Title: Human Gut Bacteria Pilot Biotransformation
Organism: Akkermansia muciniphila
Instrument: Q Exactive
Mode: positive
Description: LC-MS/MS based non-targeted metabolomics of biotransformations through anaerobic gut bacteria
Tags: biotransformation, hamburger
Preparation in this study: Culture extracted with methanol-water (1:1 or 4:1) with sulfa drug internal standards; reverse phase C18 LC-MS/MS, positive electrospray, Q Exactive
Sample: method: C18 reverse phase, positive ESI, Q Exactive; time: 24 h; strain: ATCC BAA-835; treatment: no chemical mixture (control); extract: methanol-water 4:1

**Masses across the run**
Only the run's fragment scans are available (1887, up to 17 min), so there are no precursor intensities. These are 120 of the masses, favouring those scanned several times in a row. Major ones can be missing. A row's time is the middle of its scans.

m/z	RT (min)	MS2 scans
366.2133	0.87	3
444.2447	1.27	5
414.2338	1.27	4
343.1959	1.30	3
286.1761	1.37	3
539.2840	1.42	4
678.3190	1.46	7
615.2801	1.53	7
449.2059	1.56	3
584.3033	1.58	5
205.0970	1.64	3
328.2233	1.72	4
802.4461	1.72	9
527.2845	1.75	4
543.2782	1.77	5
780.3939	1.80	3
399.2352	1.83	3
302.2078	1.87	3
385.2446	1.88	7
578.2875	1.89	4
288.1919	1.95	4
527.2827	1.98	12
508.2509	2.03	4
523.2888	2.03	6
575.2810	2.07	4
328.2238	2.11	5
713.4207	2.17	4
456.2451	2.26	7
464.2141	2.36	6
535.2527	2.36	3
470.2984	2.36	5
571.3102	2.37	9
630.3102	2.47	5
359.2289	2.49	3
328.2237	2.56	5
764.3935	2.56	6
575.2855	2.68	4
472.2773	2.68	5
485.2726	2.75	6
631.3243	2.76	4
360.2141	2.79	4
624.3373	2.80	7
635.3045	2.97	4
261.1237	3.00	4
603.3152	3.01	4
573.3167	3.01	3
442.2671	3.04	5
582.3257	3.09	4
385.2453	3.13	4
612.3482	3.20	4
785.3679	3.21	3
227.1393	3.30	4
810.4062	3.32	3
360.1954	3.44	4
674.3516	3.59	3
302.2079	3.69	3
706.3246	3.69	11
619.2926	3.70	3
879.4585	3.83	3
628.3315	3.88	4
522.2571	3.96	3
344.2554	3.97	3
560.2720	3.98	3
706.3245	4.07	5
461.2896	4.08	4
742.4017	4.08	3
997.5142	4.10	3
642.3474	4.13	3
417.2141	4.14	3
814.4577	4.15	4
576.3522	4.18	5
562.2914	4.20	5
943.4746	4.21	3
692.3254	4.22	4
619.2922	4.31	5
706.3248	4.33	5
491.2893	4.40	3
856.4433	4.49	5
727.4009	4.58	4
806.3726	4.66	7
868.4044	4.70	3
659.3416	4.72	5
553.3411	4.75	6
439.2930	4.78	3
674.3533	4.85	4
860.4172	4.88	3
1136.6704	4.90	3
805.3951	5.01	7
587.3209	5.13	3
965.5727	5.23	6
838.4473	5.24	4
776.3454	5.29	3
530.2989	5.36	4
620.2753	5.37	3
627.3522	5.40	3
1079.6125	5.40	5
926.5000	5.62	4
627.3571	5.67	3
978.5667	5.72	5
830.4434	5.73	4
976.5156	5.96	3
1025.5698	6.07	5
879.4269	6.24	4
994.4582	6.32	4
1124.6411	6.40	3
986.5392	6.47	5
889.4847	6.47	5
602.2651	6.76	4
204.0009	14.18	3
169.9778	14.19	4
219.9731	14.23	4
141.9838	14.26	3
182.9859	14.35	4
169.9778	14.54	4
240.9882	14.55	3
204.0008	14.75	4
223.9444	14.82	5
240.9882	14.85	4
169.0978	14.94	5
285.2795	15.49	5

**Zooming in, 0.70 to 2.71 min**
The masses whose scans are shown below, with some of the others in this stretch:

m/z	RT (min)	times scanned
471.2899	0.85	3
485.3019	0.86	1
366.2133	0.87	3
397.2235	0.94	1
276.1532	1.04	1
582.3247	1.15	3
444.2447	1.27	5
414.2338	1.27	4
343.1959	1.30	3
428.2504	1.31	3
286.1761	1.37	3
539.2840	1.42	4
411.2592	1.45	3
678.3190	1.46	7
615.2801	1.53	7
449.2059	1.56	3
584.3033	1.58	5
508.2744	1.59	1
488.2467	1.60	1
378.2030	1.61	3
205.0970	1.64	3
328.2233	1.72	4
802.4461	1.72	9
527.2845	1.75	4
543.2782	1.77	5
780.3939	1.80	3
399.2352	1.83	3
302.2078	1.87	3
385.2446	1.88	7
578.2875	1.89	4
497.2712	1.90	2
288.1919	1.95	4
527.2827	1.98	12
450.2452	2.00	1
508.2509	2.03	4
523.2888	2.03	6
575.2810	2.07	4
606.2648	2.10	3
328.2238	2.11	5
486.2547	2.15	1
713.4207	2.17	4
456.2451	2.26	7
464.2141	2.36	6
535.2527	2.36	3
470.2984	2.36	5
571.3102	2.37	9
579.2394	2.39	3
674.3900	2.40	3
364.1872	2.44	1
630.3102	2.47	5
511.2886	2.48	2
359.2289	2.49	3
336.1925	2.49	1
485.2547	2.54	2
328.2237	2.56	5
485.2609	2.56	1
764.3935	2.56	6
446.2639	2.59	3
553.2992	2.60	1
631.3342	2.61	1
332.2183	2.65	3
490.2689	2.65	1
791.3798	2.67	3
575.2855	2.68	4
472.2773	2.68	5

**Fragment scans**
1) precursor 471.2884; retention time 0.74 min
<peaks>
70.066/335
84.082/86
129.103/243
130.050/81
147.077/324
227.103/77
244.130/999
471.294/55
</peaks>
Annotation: Fragments with one fitting formula: 147.077 C5H11N2O3+, 130.050 C5H8NO3+, 84.082 C5H10N+, 70.066 C4H8N+. Often a marker: 70.066 (proline immonium); isomers are possible. Formula candidates: C27H39N2O5+ 0.08. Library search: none.

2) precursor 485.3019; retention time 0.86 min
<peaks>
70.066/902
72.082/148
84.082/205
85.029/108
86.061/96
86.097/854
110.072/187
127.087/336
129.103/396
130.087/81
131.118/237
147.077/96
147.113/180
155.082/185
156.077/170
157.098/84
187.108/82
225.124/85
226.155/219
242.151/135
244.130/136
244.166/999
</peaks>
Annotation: Fragments with one fitting formula: 147.113 C6H15N2O2+, 147.077 C5H11N2O3+, 86.097 C5H12N+, 86.061 C4H8NO+, 85.029 C4H5O2+, 84.082 C5H10N+, 72.082 C4H10N+, 70.066 C4H8N+. Often a marker: 86.097 (leucine or isoleucine immonium), 84.082 (lysine or pipecolate immonium), 70.066 (proline immonium); isomers are possible. Formula: undetermined. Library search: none.

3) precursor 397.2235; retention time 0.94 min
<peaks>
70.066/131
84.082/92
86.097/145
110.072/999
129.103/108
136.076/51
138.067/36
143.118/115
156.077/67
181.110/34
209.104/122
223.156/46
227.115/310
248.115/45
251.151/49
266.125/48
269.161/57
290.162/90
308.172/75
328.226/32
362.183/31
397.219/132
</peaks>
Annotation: Ion C17H29N6O5+, likely [M+H]+ of C17H28N6O5; structure open. (p = 0.79). Likely class: Polypeptides.
Peaks:
m/z 397.219 C17H29N6O5+ (precursor)
m/z 308.172 C14H22N5O3+
m/z 290.162 C14H20N5O2+
m/z 269.161 C12H21N4O3+
m/z 266.125 C11H16N5O3+
m/z 251.151 C12H19N4O2+
m/z 248.115 C11H14N5O2+
m/z 227.115 C9H15N4O3+
m/z 209.104 C9H13N4O2+
m/z 156.077 C6H10N3O2+
m/z 143.118 C7H15N2O+
m/z 136.076 C8H10NO+
m/z 129.103 C6H13N2O+
m/z 110.072 C5H8N3+
m/z 86.097 C5H12N+
m/z 84.082 C5H10N+
m/z 70.066 C4H8N+

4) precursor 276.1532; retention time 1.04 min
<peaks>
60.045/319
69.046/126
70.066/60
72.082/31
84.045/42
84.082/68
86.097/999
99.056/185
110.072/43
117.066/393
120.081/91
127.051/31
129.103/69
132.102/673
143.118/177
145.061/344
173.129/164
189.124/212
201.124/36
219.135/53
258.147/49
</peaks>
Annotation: Fragments with one fitting formula: 120.081 C8H10N+, 86.097 C5H12N+, 84.082 C5H10N+, 70.066 C4H8N+, 69.046 C3H5N2+, 60.045 C2H6NO+. Often a marker: 86.097 (leucine or isoleucine immonium); isomers are possible. Formula: undetermined. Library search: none.

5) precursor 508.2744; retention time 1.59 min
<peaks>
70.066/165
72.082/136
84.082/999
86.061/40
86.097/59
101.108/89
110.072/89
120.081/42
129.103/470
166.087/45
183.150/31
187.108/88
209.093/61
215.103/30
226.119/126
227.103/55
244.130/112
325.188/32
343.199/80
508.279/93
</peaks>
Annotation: Fragments with one fitting formula: 101.108 C5H13N2+, 86.097 C5H12N+, 84.082 C5H10N+, 72.082 C4H10N+, 70.066 C4H8N+. Often a marker: 84.082 (lysine or pipecolate immonium), 70.066 (proline immonium); isomers are possible. Formula: undetermined. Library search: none.

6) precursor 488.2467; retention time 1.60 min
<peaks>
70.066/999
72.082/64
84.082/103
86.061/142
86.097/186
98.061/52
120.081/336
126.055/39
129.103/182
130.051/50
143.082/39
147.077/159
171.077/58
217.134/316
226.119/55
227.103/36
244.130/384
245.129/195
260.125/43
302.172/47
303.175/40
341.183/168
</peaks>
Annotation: Fragments with one fitting formula: 171.077 C7H11N2O3+, 147.077 C5H11N2O3+, 130.051 C5H8NO3+, 120.081 C8H10N+, 98.061 C5H8NO+, 86.097 C5H12N+, 86.061 C4H8NO+, 84.082 C5H10N+, 72.082 C4H10N+, 70.066 C4H8N+. Often a marker: 120.081 (phenylalanine immonium), 86.097 (leucine or isoleucine immonium), 70.066 (proline immonium); isomers are possible. Formula: undetermined. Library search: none.

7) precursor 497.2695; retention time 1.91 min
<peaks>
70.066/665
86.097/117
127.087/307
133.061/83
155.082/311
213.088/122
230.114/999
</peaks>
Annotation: Tentatively CCC(C)C(NC(=O)C1CCCN1C(=O)CN)C(=O)N1CCCC1C(=O)NC(CC(N)=O)C(=O)O or a related isomer (C22H36N6O7, [M+H]+). (p = 0.52). Likely class: Polypeptides.
Chance of each structure for C22H36N6O7 [M+H]+:
CCC(C)C(NC(=O)C1CCCN1C(=O)CN)C(=O)N1CCCC1C(=O)NC(CC(N)=O)C(=O)O: 0.20
CC(C)CC(NC(=O)C1CCCN1C(=O)CN)C(=O)N1CCCC1C(=O)NC(CC(N)=O)C(=O)O (in silico): 0.06
not listed: 0.74
Peaks:
m/z 230.114 C9H16N3O4+
m/z 213.088 C9H13N2O4+
m/z 155.082 C7H11N2O2+
m/z 133.061 C4H9N2O3+
m/z 127.087 C6H11N2O+
m/z 86.097 C5H12N+
m/z 70.066 C4H8N+

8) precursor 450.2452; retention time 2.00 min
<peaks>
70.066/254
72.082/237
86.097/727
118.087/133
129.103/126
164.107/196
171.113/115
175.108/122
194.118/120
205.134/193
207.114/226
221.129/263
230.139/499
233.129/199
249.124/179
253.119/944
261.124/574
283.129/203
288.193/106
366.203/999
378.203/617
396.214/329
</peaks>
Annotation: Reads as magnesium adduct ion (MgC18H39N4O5Cl+). (p = 0.74)

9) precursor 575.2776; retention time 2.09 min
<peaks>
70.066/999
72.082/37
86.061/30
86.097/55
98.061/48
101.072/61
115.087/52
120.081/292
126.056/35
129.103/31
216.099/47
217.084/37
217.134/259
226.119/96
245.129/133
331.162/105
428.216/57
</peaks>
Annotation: Fragments with one fitting formula: 120.081 C8H10N+, 115.087 C5H11N2O+, 101.072 C4H9N2O+, 86.097 C5H12N+, 70.066 C4H8N+. Often a marker: 120.081 (phenylalanine immonium), 70.066 (proline immonium); isomers are possible. Formula: undetermined. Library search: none.

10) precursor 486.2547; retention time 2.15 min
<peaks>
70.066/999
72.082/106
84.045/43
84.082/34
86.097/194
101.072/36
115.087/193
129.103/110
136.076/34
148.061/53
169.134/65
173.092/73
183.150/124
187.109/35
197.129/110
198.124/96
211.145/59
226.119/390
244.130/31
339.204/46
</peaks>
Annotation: Fragments with one fitting formula: 173.092 C7H13N2O3+, 115.087 C5H11N2O+, 86.097 C5H12N+, 72.082 C4H10N+, 70.066 C4H8N+. Often a marker: 86.097 (leucine or isoleucine immonium), 70.066 (proline immonium); isomers are possible. Formula: undetermined. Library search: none.

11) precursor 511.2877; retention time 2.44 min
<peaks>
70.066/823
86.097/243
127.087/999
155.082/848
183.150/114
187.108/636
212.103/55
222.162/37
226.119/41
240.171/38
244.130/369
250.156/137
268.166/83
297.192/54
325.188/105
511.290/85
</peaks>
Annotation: Ion formula probably C23H39N6O7+. (p = 0.58).
Chance of each structure for C23H38N6O7 [M+H]+:
CC(C)CC(NC(=O)C1CCCN1C(=O)CN)C(=O)NCC(=O)N1CCCC1C(=O)NC(C)C(=O)O (in silico): 0.10
not listed: 0.90
Peaks:
m/z 511.290 C23H39N6O7+ (precursor)
m/z 325.188 C15H25N4O4+
m/z 268.166 C13H22N3O3+
m/z 250.156 C13H20N3O2+
m/z 244.130 C10H18N3O4+
m/z 226.119 C10H16N3O3+
m/z 212.103 C9H14N3O3+
m/z 187.108 C8H15N2O3+
m/z 183.150 C10H19N2O+
m/z 155.082 C7H11N2O2+
m/z 127.087 C6H11N2O+
m/z 86.097 C5H12N+
m/z 70.066 C4H8N+

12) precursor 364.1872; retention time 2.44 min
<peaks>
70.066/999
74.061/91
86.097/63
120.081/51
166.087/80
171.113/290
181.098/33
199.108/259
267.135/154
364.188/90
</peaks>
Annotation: [M+H]+ of C18H25N3O5; probably Pro-Thr-Phe, CC(O)C(NC(=O)C1CCCN1)C(=O)NC(Cc1ccccc1)C(=O)O or a near isomer. (p = 0.71).
Peaks:
m/z 364.188 C18H26N3O5+ (precursor)
m/z 267.135 C13H19N2O4+
m/z 199.108 C9H15N2O3+
m/z 171.113 C8H15N2O2+
m/z 166.087 C9H12NO2+
m/z 120.081 C8H10N+
m/z 86.097 C5H12N+
m/z 74.061 C3H8NO+
m/z 70.066 C4H8N+

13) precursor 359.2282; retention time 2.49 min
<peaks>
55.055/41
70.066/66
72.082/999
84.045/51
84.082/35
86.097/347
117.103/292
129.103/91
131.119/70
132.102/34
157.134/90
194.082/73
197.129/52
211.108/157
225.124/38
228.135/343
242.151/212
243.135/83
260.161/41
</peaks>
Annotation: Tentatively Leu-Gln-Val, CC(C)CC(N)C(=O)NC(CCC(N)=O)C(=O)NC(C(=O)O)C(C)C or a related isomer (C16H30N4O5, [M+H]+). (p = 0.52).
Chance of each structure for C16H30N4O5 [M+H]+:
Leu-Gln-Val, CC(C)CC(N)C(=O)NC(CCC(N)=O)C(=O)NC(C(=O)O)C(C)C: 0.07
Val-Gln-Ile, CCC(C)C(NC(=O)C(CCC(N)=O)NC(=O)C(N)C(C)C)C(=O)O: 0.05
Val-Gln-Leu, CC(C)CC(NC(=O)C(CCC(N)=O)NC(=O)C(N)C(C)C)C(=O)O: 0.04
not listed: 0.84
Peaks:
m/z 260.161 C11H22N3O4+
m/z 243.135 C11H19N2O4+
m/z 242.151 C11H20N3O3+
m/z 228.135 C10H18N3O3+
m/z 211.108 C10H15N2O3+
m/z 197.129 C10H17N2O2+
m/z 194.082 C10H12NO3+
m/z 157.134 C8H17N2O+
m/z 131.119 C6H15N2O+
m/z 129.103 C6H13N2O+
m/z 117.103 C5H13N2O+
m/z 86.097 C5H12N+
m/z 84.045 C4H6NO+
m/z 72.082 C4H10N+
m/z 70.066 C4H8N+
m/z 55.055 C4H7+

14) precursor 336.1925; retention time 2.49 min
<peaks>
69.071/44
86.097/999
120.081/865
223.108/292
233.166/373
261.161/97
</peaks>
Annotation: Tentatively Leu-Phe-Gly, CC(C)CC(N)C(=O)NC(Cc1ccccc1)C(=O)NCC(=O)O or a related isomer (C17H25N3O4, [M+H]+). (p = 0.52). Likely class: Polypeptides.
Chance of each structure for C17H25N3O4 [M+H]+:
Leu-Phe-Gly, CC(C)CC(N)C(=O)NC(Cc1ccccc1)C(=O)NCC(=O)O: 0.38
Ile-Phe-Gly, CCC(C)C(N)C(=O)NC(Cc1ccccc1)C(=O)NCC(=O)O: 0.07
not listed: 0.55
Peaks:
m/z 261.161 C15H21N2O2+
m/z 233.166 C14H21N2O+
m/z 223.108 C11H15N2O3+
m/z 120.081 C8H10N+
m/z 86.097 C5H12N+
m/z 69.071 C5H9+

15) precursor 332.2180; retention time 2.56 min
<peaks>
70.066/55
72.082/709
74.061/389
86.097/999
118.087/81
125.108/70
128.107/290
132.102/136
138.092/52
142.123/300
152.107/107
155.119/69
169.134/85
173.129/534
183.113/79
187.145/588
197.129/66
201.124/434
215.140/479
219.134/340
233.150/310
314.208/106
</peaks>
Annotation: Ion C15H30N3O5+, likely [M+H]+ of C15H29N3O5; structure open. (p = 1.00). Likely class: Polypeptides.
Chance of each structure for C15H29N3O5 [M+H]+:
Leu-Thr-Val, CC(C)CC(N)C(=O)NC(C(=O)NC(C(=O)O)C(C)C)C(C)O: 0.07
Val-Thr-Leu, CC(C)CC(NC(=O)C(NC(=O)C(N)C(C)C)C(C)O)C(=O)O: 0.07
not listed: 0.86
Peaks:
m/z 314.208 C15H28N3O4+
m/z 233.150 C10H21N2O4+
m/z 219.134 C9H19N2O4+
m/z 215.140 C10H19N2O3+
m/z 201.124 C9H17N2O3+
m/z 197.129 C10H17N2O2+
m/z 187.145 C9H19N2O2+
m/z 183.113 C9H15N2O2+
m/z 173.129 C8H17N2O2+
m/z 169.134 C9H17N2O+
m/z 155.119 C8H15N2O+
m/z 152.107 C9H14NO+
m/z 142.123 C8H16NO+
m/z 138.092 C8H12NO+
m/z 132.102 C6H14NO2+
m/z 128.107 C7H14NO+
m/z 125.108 C7H13N2+
m/z 118.087 C5H12NO2+
m/z 86.097 C5H12N+
m/z 74.061 C3H8NO+
m/z 72.082 C4H10N+
m/z 70.066 C4H8N+

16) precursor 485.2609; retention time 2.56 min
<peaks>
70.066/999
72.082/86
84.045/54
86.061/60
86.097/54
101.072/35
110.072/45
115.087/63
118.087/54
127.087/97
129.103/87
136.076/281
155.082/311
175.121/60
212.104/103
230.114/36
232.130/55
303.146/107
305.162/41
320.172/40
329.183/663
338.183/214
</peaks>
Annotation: Fragments with one fitting formula: 118.087 C5H12NO2+, 115.087 C5H11N2O+, 86.097 C5H12N+, 86.061 C4H8NO+, 84.045 C4H6NO+, 72.082 C4H10N+, 70.066 C4H8N+. Often a marker: 70.066 (proline immonium); isomers are possible. Formula: undetermined. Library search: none.

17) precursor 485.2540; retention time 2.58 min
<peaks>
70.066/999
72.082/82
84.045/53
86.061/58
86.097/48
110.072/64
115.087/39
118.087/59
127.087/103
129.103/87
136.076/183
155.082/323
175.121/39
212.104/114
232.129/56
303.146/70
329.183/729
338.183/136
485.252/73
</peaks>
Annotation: Ion formula probably C24H33N6O5+. (p = 0.68).
Chance of each structure for C24H32N6O5 [M+H]+:
Tyr-Arg-Phe, NC(N)=NCCCC(NC(=O)C(N)Cc1ccc(O)cc1)C(=O)NC(Cc1ccccc1)C(=O)O: 0.41
not listed: 0.59
Peaks:
m/z 485.252 C24H33N6O5+ (precursor)
m/z 338.183 C15H24N5O4+
m/z 329.183 C14H25N4O5+
m/z 303.146 C15H19N4O3+
m/z 232.129 C9H18N3O4+
m/z 212.104 C9H14N3O3+
m/z 155.082 C7H11N2O2+
m/z 136.076 C8H10NO+
m/z 129.103 C6H13N2O+
m/z 127.087 C6H11N2O+
m/z 118.087 C5H12NO2+
m/z 110.072 C5H8N3+
m/z 86.097 C5H12N+
m/z 86.061 C4H8NO+
m/z 84.045 C4H6NO+
m/z 72.082 C4H10N+
m/z 70.066 C4H8N+

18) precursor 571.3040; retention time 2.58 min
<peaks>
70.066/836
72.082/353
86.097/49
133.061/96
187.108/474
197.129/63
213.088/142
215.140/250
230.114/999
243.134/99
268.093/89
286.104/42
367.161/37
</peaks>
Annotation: Fragments with one fitting formula: 72.082 C4H10N+, 70.066 C4H8N+. Often a marker: 70.066 (proline immonium); isomers are possible. Formula: undetermined. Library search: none.

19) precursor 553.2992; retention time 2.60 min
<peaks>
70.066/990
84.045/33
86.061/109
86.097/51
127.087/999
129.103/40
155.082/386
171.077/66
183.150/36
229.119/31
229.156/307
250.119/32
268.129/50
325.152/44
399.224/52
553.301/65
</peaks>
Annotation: Fragments with one fitting formula: 171.077 C7H11N2O3+, 86.097 C5H12N+, 86.061 C4H8NO+, 70.066 C4H8N+. Often a marker: 70.066 (proline immonium); isomers are possible. Formula: undetermined. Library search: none.

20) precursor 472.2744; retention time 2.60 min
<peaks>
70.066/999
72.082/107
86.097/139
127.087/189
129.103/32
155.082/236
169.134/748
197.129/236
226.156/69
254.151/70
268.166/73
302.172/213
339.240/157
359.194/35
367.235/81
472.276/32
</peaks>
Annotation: Ion formula probably C21H38N5O7+. This scan alone may not settle the call. (p = 0.61).
Peaks:
m/z 472.276 C21H38N5O7+ (precursor)
m/z 367.235 C18H31N4O4+
m/z 302.172 C13H24N3O5+
m/z 268.166 C13H22N3O3+
m/z 254.151 C12H20N3O3+
m/z 226.156 C11H20N3O2+
m/z 197.129 C10H17N2O2+
m/z 169.134 C9H17N2O+
m/z 155.082 C7H11N2O2+
m/z 127.087 C6H11N2O+
m/z 86.097 C5H12N+
m/z 72.082 C4H10N+
m/z 70.066 C4H8N+

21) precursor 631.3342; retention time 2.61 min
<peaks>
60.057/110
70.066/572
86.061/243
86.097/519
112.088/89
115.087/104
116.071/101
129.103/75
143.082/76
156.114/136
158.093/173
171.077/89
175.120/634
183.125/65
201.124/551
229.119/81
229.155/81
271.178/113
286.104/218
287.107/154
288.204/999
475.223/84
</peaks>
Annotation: Fragments with one fitting formula: 171.077 C7H11N2O3+, 116.071 C5H10NO2+, 115.087 C5H11N2O+, 86.097 C5H12N+, 86.061 C4H8NO+, 70.066 C4H8N+. Often a marker: 86.097 (leucine or isoleucine immonium), 70.066 (proline immonium); isomers are possible. Formula: undetermined. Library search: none.

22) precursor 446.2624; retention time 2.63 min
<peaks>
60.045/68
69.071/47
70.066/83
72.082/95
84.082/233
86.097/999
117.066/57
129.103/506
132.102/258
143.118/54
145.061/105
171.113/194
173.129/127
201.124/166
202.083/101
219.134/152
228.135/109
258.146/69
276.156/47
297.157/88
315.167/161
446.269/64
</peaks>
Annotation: Ion C19H36N5O7+, likely [M+H]+ of C19H35N5O7; structure open. This scan alone may not settle the call. (p = 0.74).
Peaks:
m/z 315.167 C13H23N4O5+
m/z 297.157 C13H21N4O4+
m/z 276.156 C11H22N3O5+
m/z 258.146 C11H20N3O4+
m/z 228.135 C10H18N3O3+
m/z 219.134 C9H19N2O4+
m/z 202.083 C7H12N3O4+
m/z 201.124 C9H17N2O3+
m/z 173.129 C8H17N2O2+
m/z 171.113 C8H15N2O2+
m/z 145.061 C5H9N2O3+
m/z 143.118 C7H15N2O+
m/z 132.102 C6H14NO2+
m/z 129.103 C6H13N2O+
m/z 117.066 C4H9N2O2+
m/z 86.097 C5H12N+
m/z 84.082 C5H10N+
m/z 72.082 C4H10N+
m/z 70.066 C4H8N+
m/z 69.071 C5H9+
m/z 60.045 C2H6NO+

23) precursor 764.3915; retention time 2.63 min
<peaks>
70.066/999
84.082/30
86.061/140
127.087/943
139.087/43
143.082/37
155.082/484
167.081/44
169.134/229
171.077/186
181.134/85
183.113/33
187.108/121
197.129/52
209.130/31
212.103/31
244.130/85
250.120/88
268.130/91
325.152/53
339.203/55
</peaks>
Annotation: Ion formula probably C34H54N9O11+. (p = 0.58).
Peaks:
m/z 250.120 C12H16N3O3+
m/z 244.130 C10H18N3O4+
m/z 197.129 C10H17N2O2+
m/z 187.108 C8H15N2O3+
m/z 181.134 C10H17N2O+
m/z 171.077 C7H11N2O3+
m/z 169.134 C9H17N2O+
m/z 167.081 C8H11N2O2+
m/z 155.082 C7H11N2O2+
m/z 139.087 C7H11N2O+
m/z 127.087 C6H11N2O+
m/z 86.061 C4H8NO+
m/z 70.066 C4H8N+

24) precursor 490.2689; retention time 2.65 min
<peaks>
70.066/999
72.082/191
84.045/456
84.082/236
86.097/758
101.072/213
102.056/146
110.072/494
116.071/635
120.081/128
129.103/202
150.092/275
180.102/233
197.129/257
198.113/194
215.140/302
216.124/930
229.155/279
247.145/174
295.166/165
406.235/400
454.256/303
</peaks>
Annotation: Fragments with one fitting formula: 120.081 C8H10N+, 116.071 C5H10NO2+, 102.056 C4H8NO2+, 101.072 C4H9N2O+, 86.097 C5H12N+, 84.082 C5H10N+, 84.045 C4H6NO+, 72.082 C4H10N+, 70.066 C4H8N+. Often a marker: 86.097 (leucine or isoleucine immonium), 84.082 (lysine or pipecolate immonium), 84.045 (glutamate or glutamine fragment); isomers are possible. Formula: undetermined. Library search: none.

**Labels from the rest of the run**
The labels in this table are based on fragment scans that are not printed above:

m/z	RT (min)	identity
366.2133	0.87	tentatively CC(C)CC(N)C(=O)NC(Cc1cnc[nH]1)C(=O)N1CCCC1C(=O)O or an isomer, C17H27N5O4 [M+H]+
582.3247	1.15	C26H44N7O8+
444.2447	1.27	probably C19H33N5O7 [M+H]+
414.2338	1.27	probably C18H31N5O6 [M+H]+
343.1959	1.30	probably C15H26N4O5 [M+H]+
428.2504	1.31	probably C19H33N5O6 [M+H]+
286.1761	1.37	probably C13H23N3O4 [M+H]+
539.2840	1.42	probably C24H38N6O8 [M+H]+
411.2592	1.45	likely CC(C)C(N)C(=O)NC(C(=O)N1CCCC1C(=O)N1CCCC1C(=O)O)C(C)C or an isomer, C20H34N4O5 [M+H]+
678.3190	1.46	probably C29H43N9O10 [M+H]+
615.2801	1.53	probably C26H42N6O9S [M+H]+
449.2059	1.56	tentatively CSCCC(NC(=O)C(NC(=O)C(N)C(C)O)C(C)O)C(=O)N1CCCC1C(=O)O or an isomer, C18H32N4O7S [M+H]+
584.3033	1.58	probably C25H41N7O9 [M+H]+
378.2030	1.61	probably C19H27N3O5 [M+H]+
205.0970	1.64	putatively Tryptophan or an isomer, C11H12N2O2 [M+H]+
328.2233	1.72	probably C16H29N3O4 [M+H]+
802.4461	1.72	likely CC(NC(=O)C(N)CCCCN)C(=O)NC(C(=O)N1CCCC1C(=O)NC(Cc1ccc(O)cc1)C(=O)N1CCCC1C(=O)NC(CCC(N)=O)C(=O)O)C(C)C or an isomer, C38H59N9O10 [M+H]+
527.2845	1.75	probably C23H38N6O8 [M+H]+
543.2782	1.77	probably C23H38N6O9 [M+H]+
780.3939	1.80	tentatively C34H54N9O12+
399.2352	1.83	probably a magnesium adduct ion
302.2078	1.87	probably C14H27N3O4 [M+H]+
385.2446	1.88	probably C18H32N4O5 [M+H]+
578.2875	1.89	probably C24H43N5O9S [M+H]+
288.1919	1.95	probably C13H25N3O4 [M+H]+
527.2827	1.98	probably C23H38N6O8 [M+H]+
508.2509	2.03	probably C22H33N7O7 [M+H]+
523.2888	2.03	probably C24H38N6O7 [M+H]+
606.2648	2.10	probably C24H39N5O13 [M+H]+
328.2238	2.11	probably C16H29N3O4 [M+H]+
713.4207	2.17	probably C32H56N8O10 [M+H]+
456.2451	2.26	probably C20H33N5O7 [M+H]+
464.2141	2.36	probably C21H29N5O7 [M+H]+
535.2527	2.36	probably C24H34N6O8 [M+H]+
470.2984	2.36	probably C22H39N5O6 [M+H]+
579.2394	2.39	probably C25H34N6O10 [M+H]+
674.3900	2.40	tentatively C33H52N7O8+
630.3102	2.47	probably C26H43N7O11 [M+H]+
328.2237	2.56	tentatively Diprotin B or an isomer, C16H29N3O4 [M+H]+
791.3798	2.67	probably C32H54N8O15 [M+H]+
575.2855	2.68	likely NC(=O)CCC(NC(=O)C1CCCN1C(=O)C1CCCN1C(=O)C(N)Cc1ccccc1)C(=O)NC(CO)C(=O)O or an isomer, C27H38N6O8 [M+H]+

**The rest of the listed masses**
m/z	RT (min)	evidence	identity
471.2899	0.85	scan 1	no label
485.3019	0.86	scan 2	no label
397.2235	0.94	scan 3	probably C17H28N6O5 [M+H]+
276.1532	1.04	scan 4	no label
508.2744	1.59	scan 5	no label
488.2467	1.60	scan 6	no label
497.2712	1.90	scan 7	tentatively CCC(C)C(NC(=O)C1CCCN1C(=O)CN)C(=O)N1CCCC1C(=O)NC(CC(N)=O)C(=O)O or an isomer, C22H36N6O7 [M+H]+
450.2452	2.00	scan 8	probably a magnesium adduct ion
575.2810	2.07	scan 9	no label
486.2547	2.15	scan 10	no label
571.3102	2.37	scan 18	no label
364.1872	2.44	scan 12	likely Pro-Thr-Phe or an isomer, C18H25N3O5 [M+H]+
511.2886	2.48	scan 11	tentatively C23H39N6O7+
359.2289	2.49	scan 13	tentatively Leu-Gln-Val or an isomer, C16H30N4O5 [M+H]+
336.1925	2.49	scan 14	tentatively Leu-Phe-Gly or an isomer, C17H25N3O4 [M+H]+
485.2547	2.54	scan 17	tentatively C24H33N6O5+
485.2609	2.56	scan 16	no label
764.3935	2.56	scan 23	tentatively C34H54N9O11+
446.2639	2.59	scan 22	probably C19H35N5O7 [M+H]+
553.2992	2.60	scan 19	no label
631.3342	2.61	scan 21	no label
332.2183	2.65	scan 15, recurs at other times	probably C15H29N3O5 [M+H]+ (perhaps background, or a peak's tail)
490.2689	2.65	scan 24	no label
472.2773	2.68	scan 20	tentatively C21H38N5O7+